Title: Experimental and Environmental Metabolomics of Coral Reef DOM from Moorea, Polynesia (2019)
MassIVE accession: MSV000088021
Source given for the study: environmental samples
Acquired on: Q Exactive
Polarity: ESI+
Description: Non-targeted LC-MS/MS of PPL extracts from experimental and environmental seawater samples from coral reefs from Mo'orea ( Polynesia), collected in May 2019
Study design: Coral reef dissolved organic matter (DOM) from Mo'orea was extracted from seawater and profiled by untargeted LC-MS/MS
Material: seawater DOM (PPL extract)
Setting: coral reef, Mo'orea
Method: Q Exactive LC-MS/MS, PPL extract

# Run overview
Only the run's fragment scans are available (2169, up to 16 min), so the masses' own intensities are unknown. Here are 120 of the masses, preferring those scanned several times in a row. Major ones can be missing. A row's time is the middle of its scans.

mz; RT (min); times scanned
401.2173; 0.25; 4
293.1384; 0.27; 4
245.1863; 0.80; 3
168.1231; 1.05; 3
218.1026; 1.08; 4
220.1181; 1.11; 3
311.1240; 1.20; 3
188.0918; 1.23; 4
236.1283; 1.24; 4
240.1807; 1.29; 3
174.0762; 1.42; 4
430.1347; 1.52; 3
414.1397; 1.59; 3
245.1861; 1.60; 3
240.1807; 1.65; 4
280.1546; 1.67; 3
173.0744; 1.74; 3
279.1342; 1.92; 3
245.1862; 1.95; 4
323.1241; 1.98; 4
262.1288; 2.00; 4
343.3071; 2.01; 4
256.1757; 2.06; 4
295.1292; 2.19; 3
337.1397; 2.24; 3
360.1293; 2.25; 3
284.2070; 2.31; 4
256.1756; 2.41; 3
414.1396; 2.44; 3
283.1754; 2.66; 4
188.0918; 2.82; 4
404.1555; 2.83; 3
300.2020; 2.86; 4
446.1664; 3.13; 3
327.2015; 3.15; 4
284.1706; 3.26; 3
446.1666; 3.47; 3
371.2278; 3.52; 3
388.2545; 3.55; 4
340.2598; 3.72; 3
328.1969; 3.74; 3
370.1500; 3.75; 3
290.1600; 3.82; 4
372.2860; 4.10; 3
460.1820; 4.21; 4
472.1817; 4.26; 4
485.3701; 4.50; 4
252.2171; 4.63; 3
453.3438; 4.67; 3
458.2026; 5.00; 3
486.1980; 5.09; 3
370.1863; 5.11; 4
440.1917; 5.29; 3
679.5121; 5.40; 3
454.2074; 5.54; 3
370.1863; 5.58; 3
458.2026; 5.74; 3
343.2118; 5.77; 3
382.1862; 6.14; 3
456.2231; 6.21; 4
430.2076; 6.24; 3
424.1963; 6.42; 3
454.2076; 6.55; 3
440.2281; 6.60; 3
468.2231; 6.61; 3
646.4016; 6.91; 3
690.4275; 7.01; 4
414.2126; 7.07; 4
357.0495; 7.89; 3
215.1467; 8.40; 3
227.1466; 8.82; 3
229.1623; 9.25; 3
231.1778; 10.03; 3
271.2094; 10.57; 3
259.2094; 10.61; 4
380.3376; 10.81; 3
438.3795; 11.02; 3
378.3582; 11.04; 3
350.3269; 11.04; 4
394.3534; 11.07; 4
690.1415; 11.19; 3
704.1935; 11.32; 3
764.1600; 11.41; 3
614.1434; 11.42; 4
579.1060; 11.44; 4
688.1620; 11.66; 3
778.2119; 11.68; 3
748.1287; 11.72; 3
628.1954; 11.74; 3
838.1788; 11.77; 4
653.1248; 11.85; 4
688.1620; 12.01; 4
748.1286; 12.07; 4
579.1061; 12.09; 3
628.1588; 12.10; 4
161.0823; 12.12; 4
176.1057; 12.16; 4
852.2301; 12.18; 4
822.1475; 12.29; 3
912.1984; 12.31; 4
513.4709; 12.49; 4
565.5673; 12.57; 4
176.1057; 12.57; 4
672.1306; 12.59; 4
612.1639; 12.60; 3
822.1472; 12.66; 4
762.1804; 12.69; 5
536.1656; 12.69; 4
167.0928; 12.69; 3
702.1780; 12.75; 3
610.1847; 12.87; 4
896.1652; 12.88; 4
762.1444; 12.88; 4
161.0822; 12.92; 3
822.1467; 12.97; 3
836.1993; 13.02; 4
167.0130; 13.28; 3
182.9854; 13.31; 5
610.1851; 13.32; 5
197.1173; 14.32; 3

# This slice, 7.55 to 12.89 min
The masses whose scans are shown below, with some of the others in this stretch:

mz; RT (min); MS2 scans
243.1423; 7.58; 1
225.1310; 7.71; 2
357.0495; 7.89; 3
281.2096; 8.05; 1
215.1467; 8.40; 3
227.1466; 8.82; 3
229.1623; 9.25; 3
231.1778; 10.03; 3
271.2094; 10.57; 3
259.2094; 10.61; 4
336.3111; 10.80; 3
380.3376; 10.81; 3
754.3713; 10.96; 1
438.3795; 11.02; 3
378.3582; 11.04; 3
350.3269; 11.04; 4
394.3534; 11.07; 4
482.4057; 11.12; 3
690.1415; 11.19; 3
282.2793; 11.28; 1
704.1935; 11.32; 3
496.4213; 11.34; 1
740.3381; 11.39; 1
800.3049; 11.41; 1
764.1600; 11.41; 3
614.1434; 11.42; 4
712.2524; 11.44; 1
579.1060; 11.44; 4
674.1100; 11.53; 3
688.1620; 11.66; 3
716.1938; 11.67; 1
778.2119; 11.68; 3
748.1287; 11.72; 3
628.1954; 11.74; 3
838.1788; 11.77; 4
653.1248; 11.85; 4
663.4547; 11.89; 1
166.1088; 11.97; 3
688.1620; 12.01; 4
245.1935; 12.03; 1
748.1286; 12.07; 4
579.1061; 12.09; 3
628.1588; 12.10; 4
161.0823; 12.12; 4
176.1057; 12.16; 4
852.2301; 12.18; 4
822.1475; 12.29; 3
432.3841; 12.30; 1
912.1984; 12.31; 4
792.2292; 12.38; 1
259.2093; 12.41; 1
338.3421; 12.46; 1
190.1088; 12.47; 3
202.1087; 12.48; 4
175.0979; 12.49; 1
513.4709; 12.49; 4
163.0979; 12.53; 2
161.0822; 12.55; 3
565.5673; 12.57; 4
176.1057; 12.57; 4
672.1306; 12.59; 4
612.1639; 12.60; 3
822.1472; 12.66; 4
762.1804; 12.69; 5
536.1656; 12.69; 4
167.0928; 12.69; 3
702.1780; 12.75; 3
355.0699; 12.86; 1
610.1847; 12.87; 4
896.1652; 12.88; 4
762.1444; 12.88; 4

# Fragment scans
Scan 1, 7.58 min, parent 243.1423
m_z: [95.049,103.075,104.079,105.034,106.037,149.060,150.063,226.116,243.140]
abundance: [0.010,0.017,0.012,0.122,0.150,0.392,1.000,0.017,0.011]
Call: Tentative composition C12H20NO4+. What was isolated is the M+1 isotope of that ion.

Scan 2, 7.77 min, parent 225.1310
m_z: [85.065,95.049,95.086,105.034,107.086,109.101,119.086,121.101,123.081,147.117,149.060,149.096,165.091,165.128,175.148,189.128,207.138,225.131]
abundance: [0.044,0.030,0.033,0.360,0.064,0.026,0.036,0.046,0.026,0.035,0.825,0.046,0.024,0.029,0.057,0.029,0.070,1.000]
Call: Small ions: 149.096 C10H13O+, 121.101 C9H13+, 107.086 C8H11+, 85.065 C5H9O+. No confident formula. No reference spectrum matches.

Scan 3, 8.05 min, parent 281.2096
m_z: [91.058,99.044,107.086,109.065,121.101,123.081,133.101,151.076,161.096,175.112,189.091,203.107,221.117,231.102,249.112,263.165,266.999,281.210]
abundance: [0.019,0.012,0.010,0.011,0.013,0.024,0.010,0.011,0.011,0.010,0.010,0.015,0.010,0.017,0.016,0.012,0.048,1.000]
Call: Small ions: 123.081 C8H11O+, 121.101 C9H13+, 109.065 C7H9O+, 107.086 C8H11+, 99.044 C5H7O2+. No confident formula. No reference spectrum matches.

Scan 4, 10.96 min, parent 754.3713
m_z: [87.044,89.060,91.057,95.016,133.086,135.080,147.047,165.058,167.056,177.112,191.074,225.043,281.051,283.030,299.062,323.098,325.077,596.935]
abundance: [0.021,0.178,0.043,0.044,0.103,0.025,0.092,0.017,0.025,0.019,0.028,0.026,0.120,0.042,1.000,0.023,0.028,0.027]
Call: Small ions: 133.086 C6H13O3+, 89.060 C4H9O2+. Commonly read as 89.060 (polyethylene glycol unit), though other structures fit. No confident formula. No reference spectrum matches.

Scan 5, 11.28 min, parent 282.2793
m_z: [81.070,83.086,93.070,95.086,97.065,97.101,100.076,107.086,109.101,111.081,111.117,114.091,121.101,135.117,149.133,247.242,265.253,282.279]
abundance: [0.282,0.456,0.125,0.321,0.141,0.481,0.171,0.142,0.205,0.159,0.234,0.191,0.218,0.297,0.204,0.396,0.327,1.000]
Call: Composition C18H36NO+; not identified further.

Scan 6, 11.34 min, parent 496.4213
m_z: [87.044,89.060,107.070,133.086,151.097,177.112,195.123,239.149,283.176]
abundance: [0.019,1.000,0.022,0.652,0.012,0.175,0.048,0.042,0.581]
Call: Ion C26H58NO7+, likely [M+NH4]+ of C26H54O7; structure open.

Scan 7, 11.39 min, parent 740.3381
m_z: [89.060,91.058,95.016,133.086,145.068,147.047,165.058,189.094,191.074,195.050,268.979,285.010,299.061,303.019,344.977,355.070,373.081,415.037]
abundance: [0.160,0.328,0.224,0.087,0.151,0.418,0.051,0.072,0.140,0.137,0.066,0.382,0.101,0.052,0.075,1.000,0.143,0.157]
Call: Small ions: 133.086 C6H13O3+, 89.060 C4H9O2+. Commonly read as 89.060 (polyethylene glycol unit), though other structures fit. No confident formula. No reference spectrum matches.

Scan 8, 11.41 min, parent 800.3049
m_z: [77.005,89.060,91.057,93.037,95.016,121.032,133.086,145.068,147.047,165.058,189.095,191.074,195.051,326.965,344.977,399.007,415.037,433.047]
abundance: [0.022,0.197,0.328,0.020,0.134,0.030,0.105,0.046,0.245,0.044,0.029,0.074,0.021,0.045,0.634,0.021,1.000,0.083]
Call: Small ions: 133.086 C6H13O3+, 89.060 C4H9O2+. Commonly read as 89.060 (polyethylene glycol unit), though other structures fit. No confident formula. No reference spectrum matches.

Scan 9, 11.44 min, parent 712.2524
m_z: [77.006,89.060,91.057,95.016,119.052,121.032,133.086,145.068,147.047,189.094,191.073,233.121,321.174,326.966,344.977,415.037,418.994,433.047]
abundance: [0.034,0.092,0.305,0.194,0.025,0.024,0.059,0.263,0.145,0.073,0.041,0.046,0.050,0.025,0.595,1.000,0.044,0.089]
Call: Small ions: 133.086 C6H13O3+, 89.060 C4H9O2+. No confident formula. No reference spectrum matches.

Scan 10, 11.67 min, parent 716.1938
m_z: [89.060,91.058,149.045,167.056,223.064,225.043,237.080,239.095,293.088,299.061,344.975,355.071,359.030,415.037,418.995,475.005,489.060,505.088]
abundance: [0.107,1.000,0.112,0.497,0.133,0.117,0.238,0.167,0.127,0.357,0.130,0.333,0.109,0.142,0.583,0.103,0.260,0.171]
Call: Reads as siloxane background ion. A better scan would help confirm this.

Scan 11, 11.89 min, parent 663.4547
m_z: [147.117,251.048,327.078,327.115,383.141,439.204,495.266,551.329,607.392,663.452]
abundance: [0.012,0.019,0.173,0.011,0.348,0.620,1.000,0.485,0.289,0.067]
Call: [M+H]+ of Tris(2,4-di-tert-butylphenyl)phosphate (C42H63O4P); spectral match. CC(C)(C)c1ccc(OP(=O)(Oc2ccc(C(C)(C)C)cc2C(C)(C)C)Oc2ccc(C(C)(C)C)cc2C(C)(C)C)c(C(C)(C)C)c1

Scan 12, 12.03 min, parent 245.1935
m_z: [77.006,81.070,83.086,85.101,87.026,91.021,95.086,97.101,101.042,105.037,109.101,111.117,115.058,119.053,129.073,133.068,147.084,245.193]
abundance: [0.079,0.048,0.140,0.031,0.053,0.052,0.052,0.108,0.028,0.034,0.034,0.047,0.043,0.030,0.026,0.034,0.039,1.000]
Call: Ion C14H29OS+, likely [M+H]+ of C14H28OS; structure open.

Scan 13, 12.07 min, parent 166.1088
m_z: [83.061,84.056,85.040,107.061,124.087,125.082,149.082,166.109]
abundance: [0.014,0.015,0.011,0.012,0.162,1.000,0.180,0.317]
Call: Composition C7H12N5+; not identified further.

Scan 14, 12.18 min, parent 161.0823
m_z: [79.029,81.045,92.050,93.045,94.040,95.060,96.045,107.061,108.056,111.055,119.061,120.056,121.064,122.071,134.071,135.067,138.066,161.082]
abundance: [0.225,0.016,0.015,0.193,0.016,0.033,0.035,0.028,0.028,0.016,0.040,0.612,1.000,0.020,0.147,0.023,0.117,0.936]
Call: Composition C8H9N4+; not identified further.

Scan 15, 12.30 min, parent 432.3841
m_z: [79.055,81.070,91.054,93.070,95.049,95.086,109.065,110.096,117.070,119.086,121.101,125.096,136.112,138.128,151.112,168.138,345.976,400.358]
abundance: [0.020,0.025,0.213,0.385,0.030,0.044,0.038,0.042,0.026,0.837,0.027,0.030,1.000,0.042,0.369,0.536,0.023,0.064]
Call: Ion C28H50NO2+, likely [M+H]+ of C28H49NO2; structure open.

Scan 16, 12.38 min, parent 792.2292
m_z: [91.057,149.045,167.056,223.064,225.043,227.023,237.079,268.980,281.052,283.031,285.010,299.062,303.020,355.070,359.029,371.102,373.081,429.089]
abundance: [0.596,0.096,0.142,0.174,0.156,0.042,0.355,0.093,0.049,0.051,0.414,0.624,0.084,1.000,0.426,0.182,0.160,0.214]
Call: Reads as siloxane background ion.

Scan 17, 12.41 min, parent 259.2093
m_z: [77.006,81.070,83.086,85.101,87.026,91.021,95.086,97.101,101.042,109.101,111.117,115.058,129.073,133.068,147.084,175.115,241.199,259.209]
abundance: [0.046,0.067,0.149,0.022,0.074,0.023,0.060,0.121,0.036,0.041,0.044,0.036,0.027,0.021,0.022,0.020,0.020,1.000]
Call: Ion C15H31OS+, likely [M+H]+ of C15H30OS; structure open.

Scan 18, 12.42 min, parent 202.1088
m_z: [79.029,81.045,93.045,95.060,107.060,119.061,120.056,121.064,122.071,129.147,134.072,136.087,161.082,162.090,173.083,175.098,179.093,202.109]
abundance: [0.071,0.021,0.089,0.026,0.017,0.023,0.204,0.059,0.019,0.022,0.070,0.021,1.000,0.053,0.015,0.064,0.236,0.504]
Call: Composition C10H12N5+; not identified further.

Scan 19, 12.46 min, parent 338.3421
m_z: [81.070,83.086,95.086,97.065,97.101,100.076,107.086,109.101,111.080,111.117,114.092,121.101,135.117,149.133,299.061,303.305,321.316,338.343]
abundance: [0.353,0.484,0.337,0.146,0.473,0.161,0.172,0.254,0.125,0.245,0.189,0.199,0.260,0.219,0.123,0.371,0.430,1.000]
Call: Ion C22H44NO+, likely [M+H]+ of C22H43NO; structure open. Class: Fatty Acyls.

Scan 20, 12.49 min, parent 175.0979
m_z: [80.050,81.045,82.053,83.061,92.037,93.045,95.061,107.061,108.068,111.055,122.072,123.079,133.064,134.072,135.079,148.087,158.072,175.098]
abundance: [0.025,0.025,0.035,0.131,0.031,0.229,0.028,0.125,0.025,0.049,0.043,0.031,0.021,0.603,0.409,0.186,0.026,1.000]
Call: Composition C9H11N4+; not identified further.

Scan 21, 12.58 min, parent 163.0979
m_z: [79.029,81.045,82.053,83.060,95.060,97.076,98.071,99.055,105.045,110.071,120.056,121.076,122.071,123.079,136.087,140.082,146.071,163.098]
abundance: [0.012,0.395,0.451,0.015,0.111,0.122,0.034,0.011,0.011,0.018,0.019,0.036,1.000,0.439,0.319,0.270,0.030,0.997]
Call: Composition C8H11N4+; not identified further.

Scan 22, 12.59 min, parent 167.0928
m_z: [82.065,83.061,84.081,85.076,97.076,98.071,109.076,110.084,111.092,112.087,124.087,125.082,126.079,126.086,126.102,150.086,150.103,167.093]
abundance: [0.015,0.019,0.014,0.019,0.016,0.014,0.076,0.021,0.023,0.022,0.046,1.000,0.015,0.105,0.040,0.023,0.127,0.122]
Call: Ion C7H11N4O+, likely [M+H]+ of C7H10N4O; structure open.
Ranked candidates for C7H10N4O [M+H]+: 0.06 CC(=O)Nc1nc(C)nc(C)n1 (in silico) | 0.05 CC(=O)Nc1nnc(C)c(C)n1 (in silico) | 0.04 N-[6-(methylamino)pyrimidin-4-yl]acetamide, CNc1cc(NC(C)=O)ncn1 | 0.85 something else

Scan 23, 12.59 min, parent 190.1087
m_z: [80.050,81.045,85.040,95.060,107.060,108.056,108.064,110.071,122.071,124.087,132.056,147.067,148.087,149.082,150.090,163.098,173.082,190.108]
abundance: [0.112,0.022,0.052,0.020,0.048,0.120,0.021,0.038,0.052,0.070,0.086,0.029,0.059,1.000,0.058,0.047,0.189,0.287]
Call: Composition C9H12N5+; not identified further.

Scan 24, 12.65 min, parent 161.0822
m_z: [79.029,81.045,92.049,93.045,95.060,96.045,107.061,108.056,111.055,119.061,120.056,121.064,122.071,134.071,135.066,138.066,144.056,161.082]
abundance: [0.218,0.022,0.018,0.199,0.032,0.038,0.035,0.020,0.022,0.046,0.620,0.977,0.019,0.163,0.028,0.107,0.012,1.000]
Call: Composition C8H9N4+; not identified further.

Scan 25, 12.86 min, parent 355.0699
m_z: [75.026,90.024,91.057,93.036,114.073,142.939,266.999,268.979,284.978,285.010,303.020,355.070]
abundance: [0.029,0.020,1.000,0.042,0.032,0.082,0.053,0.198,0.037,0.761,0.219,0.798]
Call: Reads as siloxane background ion.

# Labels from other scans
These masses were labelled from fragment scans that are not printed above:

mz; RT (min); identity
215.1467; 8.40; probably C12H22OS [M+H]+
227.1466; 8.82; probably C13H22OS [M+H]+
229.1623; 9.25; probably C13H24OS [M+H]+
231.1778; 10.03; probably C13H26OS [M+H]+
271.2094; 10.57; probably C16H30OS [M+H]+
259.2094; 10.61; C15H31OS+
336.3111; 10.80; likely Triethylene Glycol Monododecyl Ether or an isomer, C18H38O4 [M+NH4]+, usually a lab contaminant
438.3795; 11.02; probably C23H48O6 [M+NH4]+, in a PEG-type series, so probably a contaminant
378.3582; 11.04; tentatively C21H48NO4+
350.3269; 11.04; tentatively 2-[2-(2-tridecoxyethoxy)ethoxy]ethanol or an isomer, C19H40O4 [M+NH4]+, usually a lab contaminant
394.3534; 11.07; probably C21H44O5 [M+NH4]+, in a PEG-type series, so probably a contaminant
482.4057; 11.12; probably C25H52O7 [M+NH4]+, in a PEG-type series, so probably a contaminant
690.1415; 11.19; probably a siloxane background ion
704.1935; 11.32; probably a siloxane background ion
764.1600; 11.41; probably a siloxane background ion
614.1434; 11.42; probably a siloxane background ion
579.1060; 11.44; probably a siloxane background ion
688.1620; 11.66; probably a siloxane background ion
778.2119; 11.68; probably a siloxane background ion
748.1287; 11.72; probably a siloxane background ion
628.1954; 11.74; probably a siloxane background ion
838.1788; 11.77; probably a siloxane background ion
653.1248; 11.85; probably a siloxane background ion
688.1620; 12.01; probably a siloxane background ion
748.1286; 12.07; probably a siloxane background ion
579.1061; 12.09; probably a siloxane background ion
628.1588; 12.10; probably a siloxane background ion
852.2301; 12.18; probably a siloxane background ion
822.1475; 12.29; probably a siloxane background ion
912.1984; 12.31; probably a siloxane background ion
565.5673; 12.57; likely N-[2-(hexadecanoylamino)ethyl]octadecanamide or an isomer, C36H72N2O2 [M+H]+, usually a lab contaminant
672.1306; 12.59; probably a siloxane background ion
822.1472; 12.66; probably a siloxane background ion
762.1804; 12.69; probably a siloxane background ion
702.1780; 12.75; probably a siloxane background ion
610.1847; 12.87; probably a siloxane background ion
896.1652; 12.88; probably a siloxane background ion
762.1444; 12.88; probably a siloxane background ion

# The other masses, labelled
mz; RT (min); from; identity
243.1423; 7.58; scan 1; perhaps an isotope peak of C12H20NO4+
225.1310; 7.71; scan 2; unknown
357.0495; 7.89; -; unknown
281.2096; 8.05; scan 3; unknown
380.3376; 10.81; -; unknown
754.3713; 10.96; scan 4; unknown
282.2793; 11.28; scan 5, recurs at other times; C18H36NO+ (perhaps background, or a peak's tail)
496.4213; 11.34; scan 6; probably C26H54O7 [M+NH4]+, in a PEG-type series, so probably a contaminant
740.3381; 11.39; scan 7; unknown
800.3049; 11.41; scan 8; unknown
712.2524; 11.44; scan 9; unknown
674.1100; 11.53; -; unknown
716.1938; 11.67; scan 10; probably a siloxane background ion
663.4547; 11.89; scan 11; putatively Tris(2,4-di-tert-butylphenyl)phosphate, C42H63O4P [M+H]+, usually a lab contaminant
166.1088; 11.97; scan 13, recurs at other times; C7H12N5+ (perhaps background, or a peak's tail)
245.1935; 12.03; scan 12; probably C14H28OS [M+H]+
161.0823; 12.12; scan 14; C8H9N4+
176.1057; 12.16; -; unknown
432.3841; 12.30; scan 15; probably C28H49NO2 [M+H]+
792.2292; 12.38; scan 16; probably a siloxane background ion
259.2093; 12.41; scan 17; probably C15H30OS [M+H]+
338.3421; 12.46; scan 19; probably C22H43NO [M+H]+
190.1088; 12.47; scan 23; C9H12N5+
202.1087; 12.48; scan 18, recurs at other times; C10H12N5+ (perhaps background, or a peak's tail)
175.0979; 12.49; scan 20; C9H11N4+
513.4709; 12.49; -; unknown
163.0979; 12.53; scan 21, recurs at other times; C8H11N4+ (perhaps background, or a peak's tail)
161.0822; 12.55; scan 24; C8H9N4+
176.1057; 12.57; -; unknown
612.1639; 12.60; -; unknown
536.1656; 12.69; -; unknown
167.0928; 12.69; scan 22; probably C7H10N4O [M+H]+
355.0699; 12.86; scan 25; probably a siloxane background ion